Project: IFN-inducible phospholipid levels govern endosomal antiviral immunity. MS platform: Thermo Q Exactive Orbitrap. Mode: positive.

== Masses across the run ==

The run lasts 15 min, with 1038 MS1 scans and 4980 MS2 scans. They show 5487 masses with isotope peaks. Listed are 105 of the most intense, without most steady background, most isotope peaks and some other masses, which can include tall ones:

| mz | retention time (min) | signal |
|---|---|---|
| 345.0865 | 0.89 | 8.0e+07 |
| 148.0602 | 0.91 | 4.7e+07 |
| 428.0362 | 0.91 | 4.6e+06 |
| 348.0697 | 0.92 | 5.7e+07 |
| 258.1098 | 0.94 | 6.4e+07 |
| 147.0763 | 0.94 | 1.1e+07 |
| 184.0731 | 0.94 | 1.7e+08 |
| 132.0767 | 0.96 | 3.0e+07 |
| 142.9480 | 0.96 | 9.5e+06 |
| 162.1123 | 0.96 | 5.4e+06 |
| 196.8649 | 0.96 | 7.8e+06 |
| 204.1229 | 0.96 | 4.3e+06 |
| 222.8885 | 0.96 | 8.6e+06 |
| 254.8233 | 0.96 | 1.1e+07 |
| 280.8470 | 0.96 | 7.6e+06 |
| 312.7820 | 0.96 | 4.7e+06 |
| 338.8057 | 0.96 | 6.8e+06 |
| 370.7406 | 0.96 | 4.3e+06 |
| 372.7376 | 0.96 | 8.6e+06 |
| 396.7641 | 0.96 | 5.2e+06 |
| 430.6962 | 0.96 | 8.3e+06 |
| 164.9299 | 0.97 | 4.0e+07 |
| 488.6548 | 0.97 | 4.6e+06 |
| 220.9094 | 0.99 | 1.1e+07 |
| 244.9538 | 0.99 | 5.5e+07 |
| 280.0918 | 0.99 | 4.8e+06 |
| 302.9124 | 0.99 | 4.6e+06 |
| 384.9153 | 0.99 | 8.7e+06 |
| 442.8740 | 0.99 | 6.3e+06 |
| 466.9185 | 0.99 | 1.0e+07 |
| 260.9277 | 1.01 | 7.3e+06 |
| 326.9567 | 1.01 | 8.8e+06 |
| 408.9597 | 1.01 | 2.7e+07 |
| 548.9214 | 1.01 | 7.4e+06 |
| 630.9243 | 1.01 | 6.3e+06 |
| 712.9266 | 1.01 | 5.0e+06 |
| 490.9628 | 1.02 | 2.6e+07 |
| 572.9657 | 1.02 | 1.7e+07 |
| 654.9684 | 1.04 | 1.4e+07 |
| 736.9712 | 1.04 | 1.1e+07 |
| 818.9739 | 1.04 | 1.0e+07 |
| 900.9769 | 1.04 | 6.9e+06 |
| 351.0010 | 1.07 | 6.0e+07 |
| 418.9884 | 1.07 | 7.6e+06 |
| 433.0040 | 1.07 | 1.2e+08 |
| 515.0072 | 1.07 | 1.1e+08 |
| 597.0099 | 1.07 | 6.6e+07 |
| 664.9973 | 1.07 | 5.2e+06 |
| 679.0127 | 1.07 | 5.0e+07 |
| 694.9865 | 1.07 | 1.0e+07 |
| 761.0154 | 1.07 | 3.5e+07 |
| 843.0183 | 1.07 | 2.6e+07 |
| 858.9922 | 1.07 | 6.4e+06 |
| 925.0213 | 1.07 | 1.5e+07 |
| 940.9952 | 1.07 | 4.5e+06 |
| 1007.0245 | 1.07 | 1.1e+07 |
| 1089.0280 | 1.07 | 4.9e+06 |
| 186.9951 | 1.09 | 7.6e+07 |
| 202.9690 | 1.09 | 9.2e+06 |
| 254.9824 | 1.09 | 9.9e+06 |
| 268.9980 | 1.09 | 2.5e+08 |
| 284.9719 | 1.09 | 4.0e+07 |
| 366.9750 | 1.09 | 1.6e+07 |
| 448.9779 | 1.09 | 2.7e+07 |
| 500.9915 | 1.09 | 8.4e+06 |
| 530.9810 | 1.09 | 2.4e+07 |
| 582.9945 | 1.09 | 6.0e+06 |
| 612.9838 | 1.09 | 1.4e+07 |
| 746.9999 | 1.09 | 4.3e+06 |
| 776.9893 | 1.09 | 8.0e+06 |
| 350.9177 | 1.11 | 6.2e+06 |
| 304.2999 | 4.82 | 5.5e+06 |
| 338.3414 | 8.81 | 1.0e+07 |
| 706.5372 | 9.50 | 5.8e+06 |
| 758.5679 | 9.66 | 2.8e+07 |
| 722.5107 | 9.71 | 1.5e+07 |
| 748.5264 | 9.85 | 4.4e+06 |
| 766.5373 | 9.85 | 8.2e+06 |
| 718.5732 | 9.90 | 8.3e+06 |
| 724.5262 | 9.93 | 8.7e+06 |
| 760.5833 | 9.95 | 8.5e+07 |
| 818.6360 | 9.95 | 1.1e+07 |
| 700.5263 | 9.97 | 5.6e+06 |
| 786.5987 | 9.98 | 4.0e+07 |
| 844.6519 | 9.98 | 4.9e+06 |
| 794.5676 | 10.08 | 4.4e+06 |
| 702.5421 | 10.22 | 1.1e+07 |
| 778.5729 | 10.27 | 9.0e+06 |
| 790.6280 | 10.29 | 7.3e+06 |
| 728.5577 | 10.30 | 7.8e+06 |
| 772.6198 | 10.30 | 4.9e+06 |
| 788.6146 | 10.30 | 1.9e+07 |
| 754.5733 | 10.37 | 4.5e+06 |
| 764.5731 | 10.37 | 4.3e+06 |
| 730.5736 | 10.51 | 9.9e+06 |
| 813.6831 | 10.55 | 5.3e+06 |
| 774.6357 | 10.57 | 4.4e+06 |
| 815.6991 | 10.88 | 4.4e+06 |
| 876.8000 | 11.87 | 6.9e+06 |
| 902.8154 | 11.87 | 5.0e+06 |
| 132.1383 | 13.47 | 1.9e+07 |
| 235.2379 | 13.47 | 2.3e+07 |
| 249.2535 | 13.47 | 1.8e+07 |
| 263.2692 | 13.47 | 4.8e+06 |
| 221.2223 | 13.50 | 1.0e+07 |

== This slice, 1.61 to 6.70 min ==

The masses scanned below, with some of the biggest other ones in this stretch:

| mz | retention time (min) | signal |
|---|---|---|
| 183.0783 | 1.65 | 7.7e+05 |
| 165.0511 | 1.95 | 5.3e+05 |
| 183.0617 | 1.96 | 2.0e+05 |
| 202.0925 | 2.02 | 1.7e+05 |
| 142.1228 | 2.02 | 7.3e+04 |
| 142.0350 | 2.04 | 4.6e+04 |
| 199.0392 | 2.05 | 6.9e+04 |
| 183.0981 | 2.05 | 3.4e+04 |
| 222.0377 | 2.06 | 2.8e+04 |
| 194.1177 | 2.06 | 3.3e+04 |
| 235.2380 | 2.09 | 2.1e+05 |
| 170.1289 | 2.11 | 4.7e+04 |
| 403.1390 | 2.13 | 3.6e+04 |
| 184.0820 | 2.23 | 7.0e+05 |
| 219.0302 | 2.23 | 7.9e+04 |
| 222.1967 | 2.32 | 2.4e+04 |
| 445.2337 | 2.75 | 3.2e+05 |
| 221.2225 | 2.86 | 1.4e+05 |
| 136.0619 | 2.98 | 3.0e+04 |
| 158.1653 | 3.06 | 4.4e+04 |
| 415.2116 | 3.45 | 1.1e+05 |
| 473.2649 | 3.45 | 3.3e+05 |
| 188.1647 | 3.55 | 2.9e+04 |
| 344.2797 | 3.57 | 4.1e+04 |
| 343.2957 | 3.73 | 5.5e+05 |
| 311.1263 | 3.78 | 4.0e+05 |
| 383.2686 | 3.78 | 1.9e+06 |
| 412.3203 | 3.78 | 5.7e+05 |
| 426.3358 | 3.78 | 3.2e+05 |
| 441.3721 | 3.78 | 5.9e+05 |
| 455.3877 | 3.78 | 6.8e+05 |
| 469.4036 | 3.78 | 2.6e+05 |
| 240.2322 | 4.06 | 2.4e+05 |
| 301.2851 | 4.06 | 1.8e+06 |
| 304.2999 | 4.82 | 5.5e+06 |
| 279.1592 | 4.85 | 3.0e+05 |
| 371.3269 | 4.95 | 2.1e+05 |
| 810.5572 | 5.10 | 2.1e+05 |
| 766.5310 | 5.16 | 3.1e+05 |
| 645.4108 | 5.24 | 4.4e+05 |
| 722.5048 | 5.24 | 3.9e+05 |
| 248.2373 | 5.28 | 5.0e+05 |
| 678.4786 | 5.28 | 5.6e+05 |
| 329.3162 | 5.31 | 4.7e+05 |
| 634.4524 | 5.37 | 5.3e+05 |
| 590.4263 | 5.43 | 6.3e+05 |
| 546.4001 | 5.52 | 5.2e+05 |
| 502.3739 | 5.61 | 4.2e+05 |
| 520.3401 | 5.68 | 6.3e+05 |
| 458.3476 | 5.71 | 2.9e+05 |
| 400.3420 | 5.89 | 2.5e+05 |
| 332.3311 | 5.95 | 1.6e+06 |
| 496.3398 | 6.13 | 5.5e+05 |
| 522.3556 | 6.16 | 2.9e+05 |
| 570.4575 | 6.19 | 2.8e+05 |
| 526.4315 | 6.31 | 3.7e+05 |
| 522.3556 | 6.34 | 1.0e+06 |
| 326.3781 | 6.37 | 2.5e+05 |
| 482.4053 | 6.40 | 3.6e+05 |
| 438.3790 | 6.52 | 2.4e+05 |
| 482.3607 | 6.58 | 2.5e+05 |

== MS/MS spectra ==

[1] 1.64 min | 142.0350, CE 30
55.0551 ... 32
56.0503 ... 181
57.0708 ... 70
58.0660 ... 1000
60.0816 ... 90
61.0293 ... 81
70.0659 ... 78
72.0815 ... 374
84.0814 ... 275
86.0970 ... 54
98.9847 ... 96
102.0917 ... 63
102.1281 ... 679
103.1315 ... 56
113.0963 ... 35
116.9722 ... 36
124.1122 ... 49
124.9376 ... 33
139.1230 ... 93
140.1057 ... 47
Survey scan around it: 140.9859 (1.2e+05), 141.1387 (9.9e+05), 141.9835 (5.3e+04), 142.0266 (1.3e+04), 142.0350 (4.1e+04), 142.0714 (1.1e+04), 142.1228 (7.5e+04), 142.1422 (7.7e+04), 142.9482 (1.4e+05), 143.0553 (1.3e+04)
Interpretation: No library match. Formula: undetermined. The spectrum may be mixed.

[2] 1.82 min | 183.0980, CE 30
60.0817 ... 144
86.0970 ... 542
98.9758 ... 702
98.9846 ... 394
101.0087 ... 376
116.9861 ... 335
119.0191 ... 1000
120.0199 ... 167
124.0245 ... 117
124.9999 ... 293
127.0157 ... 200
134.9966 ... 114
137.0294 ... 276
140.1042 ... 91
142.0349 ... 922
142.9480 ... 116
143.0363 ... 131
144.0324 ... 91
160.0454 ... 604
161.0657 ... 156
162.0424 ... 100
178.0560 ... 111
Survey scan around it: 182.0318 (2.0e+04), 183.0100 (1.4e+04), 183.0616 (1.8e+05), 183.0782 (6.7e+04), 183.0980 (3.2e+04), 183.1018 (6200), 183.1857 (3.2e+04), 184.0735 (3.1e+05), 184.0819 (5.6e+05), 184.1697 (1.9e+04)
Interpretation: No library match. Formula: undetermined. The spectrum may be mixed.

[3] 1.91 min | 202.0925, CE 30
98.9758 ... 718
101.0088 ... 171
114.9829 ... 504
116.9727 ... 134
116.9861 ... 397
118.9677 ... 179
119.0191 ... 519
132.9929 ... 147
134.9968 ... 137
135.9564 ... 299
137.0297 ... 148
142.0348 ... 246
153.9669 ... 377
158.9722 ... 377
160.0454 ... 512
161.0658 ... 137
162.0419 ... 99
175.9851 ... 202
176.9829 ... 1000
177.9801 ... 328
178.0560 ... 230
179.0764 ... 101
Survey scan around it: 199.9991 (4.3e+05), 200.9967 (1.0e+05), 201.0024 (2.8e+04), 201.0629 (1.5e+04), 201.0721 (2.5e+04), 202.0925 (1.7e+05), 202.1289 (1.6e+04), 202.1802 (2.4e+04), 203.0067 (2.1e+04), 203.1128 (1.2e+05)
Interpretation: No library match. Formula: undetermined. Precursor loses C3H6 to 160.0454.

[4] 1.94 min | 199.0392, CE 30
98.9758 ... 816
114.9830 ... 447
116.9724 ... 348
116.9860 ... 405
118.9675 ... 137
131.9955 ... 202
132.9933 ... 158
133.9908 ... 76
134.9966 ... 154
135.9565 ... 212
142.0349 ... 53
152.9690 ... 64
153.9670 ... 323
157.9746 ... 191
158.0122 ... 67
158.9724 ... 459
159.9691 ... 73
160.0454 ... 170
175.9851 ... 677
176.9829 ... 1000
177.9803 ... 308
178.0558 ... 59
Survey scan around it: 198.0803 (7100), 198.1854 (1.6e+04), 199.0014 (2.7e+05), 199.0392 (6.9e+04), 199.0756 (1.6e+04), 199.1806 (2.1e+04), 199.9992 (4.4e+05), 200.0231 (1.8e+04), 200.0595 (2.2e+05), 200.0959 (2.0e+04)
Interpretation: Likely inorganic or metal-containing ion. The spectrum may be mixed.

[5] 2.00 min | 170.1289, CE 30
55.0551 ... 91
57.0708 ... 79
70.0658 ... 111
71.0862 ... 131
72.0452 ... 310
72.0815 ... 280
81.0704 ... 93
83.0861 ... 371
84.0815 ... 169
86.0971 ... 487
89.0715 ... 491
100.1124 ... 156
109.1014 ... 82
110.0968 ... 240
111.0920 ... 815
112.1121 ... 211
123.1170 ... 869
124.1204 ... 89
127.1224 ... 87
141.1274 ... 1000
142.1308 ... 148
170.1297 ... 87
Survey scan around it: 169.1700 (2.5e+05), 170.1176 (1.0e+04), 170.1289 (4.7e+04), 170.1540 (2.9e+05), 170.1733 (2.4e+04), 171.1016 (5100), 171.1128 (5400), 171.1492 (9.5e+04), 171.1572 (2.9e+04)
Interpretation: Ion formula probably C8H16N3O+. The spectrum may be mixed.
Fragment ions: 55.0551 = C4H7+; 57.0708 = C4H9+; 70.0658 = C4H8N+; 71.0862 = C5H11+ (C3H5N3O lost); 72.0452 = C3H6NO+ (C5H10N2 lost); 72.0815 = C4H10N+ (C4H6N2O lost); 81.0704 = C6H9+ (C2H7N3O lost); 83.0861 = C6H11+ (C2H5N3O lost); 84.0815 = C5H10N+ (C3H6N2O lost); 86.0971 = C5H12N+ (C3H4N2O lost); 89.0715 = C3H9N2O+ (C5H7N lost); 100.1124 = C6H14N+ (C2H2N2O lost); 110.0968 = C7H12N+ (CH4N2O lost); 111.0920 = C6H11N2+ (C2H5NO lost); 112.1121 = C7H14N+ (CH2N2O lost); 170.1297 = precursor

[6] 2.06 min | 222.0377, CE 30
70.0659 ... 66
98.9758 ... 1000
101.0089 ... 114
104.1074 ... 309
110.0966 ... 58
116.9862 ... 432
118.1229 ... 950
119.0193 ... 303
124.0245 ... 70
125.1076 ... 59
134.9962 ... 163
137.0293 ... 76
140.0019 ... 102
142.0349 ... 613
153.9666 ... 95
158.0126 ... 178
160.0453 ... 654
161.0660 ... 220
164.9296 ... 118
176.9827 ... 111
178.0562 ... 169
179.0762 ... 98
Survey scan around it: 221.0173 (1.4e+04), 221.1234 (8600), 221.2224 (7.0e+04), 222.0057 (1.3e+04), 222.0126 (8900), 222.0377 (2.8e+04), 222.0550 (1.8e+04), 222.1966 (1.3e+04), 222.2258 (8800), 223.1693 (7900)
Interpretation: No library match. Formula: undetermined. Low-mass fragments fit 70.0659 C4H8N+. The spectrum may be mixed.

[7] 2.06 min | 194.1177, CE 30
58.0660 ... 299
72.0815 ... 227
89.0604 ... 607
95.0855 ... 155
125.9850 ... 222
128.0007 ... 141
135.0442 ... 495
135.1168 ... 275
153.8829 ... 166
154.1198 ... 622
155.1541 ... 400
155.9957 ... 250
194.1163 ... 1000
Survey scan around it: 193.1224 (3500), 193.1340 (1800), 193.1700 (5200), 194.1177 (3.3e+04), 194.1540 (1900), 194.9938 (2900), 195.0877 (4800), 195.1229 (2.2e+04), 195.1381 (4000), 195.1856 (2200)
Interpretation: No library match. Formula: undetermined. Precursor loses C3H9N to 135.0442. Low-mass fragments fit 135.1168 C10H15+, 95.0855 C7H11+, 89.0604 C4H9O2+, 72.0815 C4H10N+.

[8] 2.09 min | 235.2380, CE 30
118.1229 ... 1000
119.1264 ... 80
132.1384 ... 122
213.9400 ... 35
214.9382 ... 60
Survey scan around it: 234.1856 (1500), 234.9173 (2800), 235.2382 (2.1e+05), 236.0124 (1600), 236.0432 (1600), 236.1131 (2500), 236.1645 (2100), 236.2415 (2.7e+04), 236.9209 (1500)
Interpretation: Ion formula probably C12H31N2O2+. This spectrum alone may not be enough to confirm it.
Fragment ions: 118.1229 = C6H16NO+; 132.1384 = C7H18NO+

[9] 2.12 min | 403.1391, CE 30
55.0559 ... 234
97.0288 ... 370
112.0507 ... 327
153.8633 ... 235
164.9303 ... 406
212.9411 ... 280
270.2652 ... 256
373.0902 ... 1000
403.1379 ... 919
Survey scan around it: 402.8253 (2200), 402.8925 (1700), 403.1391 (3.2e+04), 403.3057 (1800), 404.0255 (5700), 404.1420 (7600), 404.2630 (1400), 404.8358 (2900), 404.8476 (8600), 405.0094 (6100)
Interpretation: Ion formula probably C21H23O8+. A better scan would help confirm this.

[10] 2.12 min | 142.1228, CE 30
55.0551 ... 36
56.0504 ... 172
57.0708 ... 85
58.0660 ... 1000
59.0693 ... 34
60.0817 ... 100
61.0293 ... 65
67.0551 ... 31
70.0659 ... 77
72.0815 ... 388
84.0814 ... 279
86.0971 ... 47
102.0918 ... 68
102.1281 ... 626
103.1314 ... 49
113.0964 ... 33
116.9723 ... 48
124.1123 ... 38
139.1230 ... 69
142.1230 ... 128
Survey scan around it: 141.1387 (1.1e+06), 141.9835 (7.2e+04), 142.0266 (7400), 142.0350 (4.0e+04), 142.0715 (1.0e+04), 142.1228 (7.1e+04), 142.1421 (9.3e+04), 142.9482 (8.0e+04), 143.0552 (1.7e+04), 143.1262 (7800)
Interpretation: Likely formula C8H15NO ([M+H]+, ion C8H16NO+). The spectrum may be mixed.
Fragment ions: 56.0504 = C3H6N+ (C5H10O lost); 57.0708 = C4H9+ (C4H7NO lost); 58.0660 = C3H8N+ (C5H8O lost); 60.0817 = C3H10N+ (C5H6O lost); 70.0659 = C4H8N+ (C4H8O lost); 72.0815 = C4H10N+ (C4H6O lost); 84.0814 = C5H10N+ (C3H6O lost); 86.0971 = C5H12N+ (C3H4O lost); 102.0918 = C5H12NO+ (C3H4 lost); 142.1230 = precursor

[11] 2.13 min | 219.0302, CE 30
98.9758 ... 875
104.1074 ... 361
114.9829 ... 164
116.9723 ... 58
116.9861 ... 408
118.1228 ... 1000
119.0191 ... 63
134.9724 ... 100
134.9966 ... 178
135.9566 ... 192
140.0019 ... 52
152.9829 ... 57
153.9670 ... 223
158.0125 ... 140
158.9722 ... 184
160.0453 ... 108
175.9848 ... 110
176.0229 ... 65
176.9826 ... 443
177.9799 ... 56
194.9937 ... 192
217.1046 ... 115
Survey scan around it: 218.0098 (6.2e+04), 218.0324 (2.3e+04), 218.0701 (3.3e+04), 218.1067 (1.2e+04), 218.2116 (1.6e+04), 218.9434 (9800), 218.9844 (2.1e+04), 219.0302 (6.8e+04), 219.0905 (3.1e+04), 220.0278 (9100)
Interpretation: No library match. Formula: undetermined. The spectrum may be mixed.

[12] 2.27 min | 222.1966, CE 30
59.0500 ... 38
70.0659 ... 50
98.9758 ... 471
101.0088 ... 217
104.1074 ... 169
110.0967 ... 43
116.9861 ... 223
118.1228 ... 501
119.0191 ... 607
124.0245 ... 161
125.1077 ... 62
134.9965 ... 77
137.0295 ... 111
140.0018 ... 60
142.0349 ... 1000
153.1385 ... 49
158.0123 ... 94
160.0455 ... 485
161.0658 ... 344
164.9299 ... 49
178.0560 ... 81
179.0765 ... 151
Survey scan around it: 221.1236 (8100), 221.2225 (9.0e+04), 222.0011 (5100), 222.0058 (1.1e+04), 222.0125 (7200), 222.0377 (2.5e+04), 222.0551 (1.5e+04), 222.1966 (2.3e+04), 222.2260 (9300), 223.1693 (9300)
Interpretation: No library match. Formula: undetermined. Low-mass fragments fit 125.1077 C7H13N2+. The spectrum may be mixed.

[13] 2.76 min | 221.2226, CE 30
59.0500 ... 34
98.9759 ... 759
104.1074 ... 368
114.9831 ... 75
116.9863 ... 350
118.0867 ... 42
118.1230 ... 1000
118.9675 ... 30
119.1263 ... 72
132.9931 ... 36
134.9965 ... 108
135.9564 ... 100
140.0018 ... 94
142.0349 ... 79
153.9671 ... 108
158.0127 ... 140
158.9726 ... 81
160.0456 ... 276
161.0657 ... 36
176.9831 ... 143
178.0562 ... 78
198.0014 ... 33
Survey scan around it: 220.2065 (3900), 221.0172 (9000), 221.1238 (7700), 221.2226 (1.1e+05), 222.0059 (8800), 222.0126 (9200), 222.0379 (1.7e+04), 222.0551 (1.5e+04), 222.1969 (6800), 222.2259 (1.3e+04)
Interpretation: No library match. Formula: undetermined. Low-mass fragments fit 118.1230 C6H16NO+, 104.1074 C5H14NO+.

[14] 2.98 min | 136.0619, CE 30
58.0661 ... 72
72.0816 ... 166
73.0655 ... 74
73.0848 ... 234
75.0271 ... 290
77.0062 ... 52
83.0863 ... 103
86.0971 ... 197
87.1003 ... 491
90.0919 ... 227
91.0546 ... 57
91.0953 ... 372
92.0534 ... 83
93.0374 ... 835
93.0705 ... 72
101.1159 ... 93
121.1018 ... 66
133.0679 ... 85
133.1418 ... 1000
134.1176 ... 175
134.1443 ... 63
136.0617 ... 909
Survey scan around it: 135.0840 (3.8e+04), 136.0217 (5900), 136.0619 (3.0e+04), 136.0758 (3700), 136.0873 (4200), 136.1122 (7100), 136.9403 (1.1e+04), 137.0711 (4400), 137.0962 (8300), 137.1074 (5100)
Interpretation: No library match. Formula: undetermined. Low-mass fragments fit 91.0546 C7H7+, 73.0655 C4H9O+.

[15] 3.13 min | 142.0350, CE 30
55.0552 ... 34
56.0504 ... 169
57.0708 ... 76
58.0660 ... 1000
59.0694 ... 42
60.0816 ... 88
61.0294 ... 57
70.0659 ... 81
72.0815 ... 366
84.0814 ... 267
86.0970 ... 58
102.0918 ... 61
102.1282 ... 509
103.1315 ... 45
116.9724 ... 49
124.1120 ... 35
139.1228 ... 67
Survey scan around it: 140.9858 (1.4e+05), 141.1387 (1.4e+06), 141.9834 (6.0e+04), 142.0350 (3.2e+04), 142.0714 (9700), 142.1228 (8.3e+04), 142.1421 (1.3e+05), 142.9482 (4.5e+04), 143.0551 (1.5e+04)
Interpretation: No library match. Formula: undetermined. The spectrum may be mixed.

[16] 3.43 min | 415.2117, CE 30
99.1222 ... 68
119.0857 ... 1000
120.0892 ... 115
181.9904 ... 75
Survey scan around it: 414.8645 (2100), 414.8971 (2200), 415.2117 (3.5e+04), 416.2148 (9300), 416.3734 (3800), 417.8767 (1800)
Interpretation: Ion formula probably C24H31O6+.
Fragment ions: 119.0857 = C9H11+

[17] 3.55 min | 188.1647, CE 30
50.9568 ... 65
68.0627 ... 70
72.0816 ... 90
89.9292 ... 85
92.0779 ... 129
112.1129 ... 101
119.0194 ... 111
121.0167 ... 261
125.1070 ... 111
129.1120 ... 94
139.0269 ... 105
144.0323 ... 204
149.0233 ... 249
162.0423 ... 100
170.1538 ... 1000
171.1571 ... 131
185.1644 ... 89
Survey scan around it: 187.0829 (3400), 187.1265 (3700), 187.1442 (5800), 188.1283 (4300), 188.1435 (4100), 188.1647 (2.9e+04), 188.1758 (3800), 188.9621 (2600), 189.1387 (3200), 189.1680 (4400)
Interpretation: Ion formula probably C10H22NO2+. Much of the strong signal is not assigned to this ion.

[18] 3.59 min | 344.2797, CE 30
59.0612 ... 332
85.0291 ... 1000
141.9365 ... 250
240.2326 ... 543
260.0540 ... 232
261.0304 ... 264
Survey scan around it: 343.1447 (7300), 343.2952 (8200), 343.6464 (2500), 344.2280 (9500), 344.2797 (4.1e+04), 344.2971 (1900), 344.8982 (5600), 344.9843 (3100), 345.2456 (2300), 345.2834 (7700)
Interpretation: Ion formula probably C19H38NO4+.
Fragment ions: 85.0291 = C4H5O2+; 240.2326 = C15H30NO+

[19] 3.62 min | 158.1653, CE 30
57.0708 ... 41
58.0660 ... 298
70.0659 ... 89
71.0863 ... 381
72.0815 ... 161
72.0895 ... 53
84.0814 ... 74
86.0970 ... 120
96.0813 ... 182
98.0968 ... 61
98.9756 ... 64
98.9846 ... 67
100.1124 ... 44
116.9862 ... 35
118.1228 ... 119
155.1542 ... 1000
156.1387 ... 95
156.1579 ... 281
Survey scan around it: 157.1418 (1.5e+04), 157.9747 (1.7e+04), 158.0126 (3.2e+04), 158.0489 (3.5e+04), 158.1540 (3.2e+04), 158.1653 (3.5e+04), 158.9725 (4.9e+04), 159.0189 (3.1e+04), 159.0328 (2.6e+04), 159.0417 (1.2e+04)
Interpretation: Composition C8H20N3+; not identified further. This ion alone may not settle the call. Much of the strong signal is not assigned to this ion. The spectrum may be mixed.

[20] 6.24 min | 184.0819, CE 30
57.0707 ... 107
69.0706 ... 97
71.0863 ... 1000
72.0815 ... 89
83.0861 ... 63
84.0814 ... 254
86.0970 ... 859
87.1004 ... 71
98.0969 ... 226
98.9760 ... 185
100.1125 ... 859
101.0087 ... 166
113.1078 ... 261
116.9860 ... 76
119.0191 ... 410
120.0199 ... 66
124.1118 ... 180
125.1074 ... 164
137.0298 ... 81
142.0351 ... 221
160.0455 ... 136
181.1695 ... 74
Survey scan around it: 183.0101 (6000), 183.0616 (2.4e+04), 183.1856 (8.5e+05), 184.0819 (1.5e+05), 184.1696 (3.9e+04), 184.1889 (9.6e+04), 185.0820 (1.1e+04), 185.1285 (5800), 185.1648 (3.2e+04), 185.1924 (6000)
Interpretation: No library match. Formula: undetermined. Low-mass fragments fit 113.1078 C6H13N2+. The spectrum may be mixed.

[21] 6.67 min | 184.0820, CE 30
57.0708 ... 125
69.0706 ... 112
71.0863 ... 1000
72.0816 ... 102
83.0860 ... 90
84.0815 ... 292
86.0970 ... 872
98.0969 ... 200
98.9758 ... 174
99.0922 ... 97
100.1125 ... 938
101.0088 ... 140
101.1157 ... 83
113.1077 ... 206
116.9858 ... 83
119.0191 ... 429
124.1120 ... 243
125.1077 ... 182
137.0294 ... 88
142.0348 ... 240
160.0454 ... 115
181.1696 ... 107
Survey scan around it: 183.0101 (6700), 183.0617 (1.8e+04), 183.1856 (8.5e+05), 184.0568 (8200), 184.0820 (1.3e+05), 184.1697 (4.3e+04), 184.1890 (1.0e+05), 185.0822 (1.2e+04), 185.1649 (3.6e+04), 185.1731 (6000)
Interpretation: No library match. Formula: undetermined. Low-mass fragments fit 113.1077 C6H13N2+. The spectrum may be mixed.

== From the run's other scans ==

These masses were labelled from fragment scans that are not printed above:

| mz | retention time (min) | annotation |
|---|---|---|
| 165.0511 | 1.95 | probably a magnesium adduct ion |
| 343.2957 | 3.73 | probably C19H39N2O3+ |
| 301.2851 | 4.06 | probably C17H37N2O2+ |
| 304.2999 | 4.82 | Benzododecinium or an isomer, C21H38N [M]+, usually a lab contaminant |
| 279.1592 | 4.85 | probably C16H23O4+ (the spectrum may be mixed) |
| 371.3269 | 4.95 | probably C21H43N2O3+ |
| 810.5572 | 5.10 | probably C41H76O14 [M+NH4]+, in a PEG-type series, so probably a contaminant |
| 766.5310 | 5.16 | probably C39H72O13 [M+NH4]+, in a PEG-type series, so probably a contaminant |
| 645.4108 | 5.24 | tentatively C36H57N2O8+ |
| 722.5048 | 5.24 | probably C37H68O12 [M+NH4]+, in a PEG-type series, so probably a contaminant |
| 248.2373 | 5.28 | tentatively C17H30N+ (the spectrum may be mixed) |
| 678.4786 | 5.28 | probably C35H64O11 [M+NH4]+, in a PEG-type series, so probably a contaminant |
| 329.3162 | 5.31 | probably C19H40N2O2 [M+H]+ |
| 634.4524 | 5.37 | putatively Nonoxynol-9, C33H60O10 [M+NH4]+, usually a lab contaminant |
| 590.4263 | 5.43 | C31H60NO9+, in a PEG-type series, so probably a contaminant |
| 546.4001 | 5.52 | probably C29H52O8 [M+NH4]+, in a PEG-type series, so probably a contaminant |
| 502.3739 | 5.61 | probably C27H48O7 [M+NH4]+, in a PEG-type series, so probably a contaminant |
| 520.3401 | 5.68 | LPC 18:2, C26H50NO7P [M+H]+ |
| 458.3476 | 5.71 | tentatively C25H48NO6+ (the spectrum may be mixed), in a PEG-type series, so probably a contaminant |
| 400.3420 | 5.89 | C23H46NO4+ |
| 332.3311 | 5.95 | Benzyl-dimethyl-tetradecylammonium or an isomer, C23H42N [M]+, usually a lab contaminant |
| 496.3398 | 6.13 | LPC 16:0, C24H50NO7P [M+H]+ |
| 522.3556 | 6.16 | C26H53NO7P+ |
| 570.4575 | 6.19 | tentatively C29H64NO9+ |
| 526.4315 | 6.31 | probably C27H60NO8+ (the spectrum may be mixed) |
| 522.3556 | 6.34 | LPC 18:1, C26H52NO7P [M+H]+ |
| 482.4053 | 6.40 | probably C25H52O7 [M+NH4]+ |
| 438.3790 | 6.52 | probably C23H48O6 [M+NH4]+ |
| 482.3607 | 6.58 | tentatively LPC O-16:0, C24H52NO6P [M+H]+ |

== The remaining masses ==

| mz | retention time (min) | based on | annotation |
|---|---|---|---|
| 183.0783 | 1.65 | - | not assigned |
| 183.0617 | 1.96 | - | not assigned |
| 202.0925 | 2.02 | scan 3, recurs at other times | not assigned (perhaps background, or a peak's tail) |
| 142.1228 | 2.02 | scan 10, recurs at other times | probably C8H15NO [M+H]+ (the spectrum may be mixed) (perhaps background, or a peak's tail) |
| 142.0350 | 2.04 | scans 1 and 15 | not assigned |
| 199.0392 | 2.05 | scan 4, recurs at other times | probably an inorganic or metal-containing ion (perhaps background, or a peak's tail) |
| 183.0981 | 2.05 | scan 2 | not assigned |
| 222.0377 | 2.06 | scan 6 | not assigned |
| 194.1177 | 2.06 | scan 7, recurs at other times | not assigned (perhaps background, or a peak's tail) |
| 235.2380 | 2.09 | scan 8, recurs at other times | tentatively C12H31N2O2+ (perhaps background, or a peak's tail) |
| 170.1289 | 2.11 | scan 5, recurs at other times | tentatively C8H16N3O+ (the spectrum may be mixed) (perhaps background, or a peak's tail) |
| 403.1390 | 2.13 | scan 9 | tentatively C21H23O8+ |
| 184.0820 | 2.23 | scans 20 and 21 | not assigned |
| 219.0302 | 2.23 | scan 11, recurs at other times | not assigned (perhaps background, or a peak's tail) |
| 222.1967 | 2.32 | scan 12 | not assigned |
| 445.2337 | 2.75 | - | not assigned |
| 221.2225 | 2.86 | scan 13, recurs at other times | not assigned (perhaps background, or a peak's tail) |
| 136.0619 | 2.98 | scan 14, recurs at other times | not assigned (perhaps background, or a peak's tail) |
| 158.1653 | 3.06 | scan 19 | probably C8H20N3+ (the spectrum may be mixed) |
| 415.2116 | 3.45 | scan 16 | tentatively C24H31O6+ |
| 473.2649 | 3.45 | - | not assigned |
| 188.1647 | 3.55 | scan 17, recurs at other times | tentatively C10H22NO2+ (the spectrum may be mixed) (perhaps background, or a peak's tail) |
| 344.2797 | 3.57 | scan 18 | tentatively C19H38NO4+ |
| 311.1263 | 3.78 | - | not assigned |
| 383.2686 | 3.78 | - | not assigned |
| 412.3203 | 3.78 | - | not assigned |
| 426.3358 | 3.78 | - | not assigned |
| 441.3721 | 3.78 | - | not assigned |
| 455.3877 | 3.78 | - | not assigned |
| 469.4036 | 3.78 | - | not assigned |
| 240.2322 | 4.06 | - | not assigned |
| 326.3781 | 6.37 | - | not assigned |